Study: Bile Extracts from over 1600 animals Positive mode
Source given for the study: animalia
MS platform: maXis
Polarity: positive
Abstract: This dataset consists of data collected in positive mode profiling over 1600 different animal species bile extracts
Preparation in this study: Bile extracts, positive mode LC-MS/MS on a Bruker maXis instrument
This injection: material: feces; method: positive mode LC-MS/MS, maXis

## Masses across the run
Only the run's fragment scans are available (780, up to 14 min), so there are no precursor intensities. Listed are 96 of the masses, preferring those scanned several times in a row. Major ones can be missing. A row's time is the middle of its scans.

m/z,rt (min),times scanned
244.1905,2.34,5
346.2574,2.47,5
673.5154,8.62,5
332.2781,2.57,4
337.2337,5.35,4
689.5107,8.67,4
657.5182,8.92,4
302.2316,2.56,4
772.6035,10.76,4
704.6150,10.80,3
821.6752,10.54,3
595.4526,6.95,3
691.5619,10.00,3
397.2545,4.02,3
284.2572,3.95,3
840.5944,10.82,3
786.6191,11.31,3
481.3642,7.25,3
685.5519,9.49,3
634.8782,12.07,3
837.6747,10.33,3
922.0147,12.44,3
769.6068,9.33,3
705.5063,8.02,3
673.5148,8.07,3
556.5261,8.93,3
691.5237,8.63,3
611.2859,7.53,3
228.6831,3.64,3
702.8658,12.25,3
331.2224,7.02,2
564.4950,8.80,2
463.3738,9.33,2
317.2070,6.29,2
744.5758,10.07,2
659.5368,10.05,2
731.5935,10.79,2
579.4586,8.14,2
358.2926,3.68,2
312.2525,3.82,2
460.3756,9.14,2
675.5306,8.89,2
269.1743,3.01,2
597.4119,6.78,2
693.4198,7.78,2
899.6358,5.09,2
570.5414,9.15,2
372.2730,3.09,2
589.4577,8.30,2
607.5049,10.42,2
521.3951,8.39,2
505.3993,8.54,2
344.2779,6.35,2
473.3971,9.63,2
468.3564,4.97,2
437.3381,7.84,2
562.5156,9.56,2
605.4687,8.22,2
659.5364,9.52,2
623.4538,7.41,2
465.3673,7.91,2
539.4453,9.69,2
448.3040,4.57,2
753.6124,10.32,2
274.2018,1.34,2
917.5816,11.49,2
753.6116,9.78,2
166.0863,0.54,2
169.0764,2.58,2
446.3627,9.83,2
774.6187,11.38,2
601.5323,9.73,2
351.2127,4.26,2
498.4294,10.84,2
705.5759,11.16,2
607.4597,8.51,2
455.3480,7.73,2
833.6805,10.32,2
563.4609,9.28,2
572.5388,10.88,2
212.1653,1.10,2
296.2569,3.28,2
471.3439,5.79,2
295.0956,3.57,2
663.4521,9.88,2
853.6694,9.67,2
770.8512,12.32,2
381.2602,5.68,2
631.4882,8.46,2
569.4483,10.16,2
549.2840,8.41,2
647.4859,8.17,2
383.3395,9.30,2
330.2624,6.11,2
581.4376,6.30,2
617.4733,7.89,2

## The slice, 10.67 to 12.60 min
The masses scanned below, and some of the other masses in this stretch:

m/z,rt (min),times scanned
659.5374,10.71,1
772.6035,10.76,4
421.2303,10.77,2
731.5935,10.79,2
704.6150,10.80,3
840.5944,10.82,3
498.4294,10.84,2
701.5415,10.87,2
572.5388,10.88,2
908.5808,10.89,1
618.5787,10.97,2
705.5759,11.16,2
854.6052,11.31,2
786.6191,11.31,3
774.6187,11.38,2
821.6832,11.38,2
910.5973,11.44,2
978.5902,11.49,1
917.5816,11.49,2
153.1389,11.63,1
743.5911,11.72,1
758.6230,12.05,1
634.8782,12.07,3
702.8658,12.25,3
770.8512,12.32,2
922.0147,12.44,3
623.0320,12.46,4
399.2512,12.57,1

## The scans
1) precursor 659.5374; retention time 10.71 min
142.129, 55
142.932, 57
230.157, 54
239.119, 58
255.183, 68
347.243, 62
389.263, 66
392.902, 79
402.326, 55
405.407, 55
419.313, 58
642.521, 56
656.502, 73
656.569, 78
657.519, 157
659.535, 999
Best ion formula, uncertain: C40H76KO4+. This ion alone may not settle the call.

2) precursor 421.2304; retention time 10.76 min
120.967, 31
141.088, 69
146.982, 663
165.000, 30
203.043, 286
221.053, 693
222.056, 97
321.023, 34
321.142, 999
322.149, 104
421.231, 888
Composition C18H39NaO7P+; not identified further.
Peak assignments: 421.231: C18H39NaO7P+ precursor; 321.142: C12H27NaO6P+; 203.043: C6H13NaO4P+; 146.982: C2H5NaO4P+; 141.088: C6H14NaO2+

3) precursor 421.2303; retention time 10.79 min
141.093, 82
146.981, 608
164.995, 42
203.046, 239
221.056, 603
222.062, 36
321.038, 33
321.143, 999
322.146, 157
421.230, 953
Composition C18H39NaO7P+; not identified further. Likely class: Organic phosphoric acids and derivatives.
Peak assignments: 421.230: C18H39NaO7P+ precursor; 321.143: C12H27NaO6P+; 146.981: C2H5NaO4P+

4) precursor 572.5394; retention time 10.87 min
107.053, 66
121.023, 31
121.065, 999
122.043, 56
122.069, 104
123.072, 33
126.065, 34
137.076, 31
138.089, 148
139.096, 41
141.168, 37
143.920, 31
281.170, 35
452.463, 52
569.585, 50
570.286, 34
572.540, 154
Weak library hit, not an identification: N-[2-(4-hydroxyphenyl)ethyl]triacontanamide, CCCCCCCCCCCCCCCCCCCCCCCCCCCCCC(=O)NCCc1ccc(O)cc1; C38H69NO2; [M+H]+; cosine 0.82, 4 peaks.

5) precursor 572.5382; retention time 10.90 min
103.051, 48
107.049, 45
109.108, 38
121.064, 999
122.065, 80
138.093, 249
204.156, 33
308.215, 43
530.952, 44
Tentative formulas, best first: C38H70NO2+ 0.66. The first would be C38H69NO2 as [M+H]+. Under C38H70NO2+: assigned product ions: 121.064 C8H9O+, 107.049 C7H7O+. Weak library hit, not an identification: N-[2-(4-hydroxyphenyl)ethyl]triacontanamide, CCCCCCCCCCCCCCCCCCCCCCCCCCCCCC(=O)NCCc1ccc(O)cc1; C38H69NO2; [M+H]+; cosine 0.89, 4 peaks.

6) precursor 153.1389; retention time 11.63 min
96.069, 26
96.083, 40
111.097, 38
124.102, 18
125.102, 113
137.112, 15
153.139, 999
Composition C9H17N2+; not identified further. This scan alone may not settle the call.

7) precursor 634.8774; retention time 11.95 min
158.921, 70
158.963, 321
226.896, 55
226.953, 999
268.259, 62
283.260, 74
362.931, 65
Reads as salt cluster ion.

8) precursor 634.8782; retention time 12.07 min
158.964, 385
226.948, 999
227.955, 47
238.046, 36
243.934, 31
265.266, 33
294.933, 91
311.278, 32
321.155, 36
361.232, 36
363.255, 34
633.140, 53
Reads as salt cluster ion.

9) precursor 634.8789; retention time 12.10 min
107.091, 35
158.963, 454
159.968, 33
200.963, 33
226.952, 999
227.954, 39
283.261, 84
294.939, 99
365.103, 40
Reads as salt cluster ion.

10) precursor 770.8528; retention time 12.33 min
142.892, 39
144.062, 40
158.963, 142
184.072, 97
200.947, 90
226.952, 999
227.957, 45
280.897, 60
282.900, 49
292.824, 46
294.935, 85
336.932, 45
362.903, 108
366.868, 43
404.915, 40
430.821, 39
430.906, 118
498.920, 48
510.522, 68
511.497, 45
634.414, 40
Reads as salt cluster ion. This scan alone may not settle the call.

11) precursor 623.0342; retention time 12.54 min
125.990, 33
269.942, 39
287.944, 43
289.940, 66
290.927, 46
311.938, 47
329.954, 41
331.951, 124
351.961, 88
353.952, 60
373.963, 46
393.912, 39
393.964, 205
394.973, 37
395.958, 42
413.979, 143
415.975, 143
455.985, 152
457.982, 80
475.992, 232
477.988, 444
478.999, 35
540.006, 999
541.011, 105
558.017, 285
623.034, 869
Tentative formulas, best first: C22H23O17S2+ 0.09.

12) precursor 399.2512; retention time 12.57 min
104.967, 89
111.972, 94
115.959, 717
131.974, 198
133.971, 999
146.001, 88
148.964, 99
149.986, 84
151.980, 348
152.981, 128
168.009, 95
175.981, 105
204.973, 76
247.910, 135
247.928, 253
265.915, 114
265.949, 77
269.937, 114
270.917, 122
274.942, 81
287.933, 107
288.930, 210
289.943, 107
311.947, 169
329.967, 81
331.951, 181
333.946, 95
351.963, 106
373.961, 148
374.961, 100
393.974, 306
Best ion formula, uncertain: C18H40O7P+. This scan alone may not settle the call. Much of the strong signal is not assigned to this ion.

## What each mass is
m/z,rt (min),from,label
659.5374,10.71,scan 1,tentatively C40H76KO4+
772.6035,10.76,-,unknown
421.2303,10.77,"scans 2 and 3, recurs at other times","C18H39NaO7P+ (perhaps background, or a peak's tail)"
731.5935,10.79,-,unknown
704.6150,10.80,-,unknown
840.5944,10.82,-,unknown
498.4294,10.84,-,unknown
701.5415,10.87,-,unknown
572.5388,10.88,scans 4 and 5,unknown
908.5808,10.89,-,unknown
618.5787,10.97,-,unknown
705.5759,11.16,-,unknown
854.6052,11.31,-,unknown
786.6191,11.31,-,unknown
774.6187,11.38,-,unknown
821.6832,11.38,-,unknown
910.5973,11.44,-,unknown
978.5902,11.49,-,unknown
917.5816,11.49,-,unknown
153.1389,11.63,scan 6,probably C9H17N2+
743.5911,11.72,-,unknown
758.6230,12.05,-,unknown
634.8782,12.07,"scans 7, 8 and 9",probably a salt cluster ion
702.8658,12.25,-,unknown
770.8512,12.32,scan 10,probably a salt cluster ion
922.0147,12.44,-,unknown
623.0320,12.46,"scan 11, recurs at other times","unknown (perhaps background, or a peak's tail)"
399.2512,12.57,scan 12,tentatively C18H40O7P+ (the spectrum may be mixed)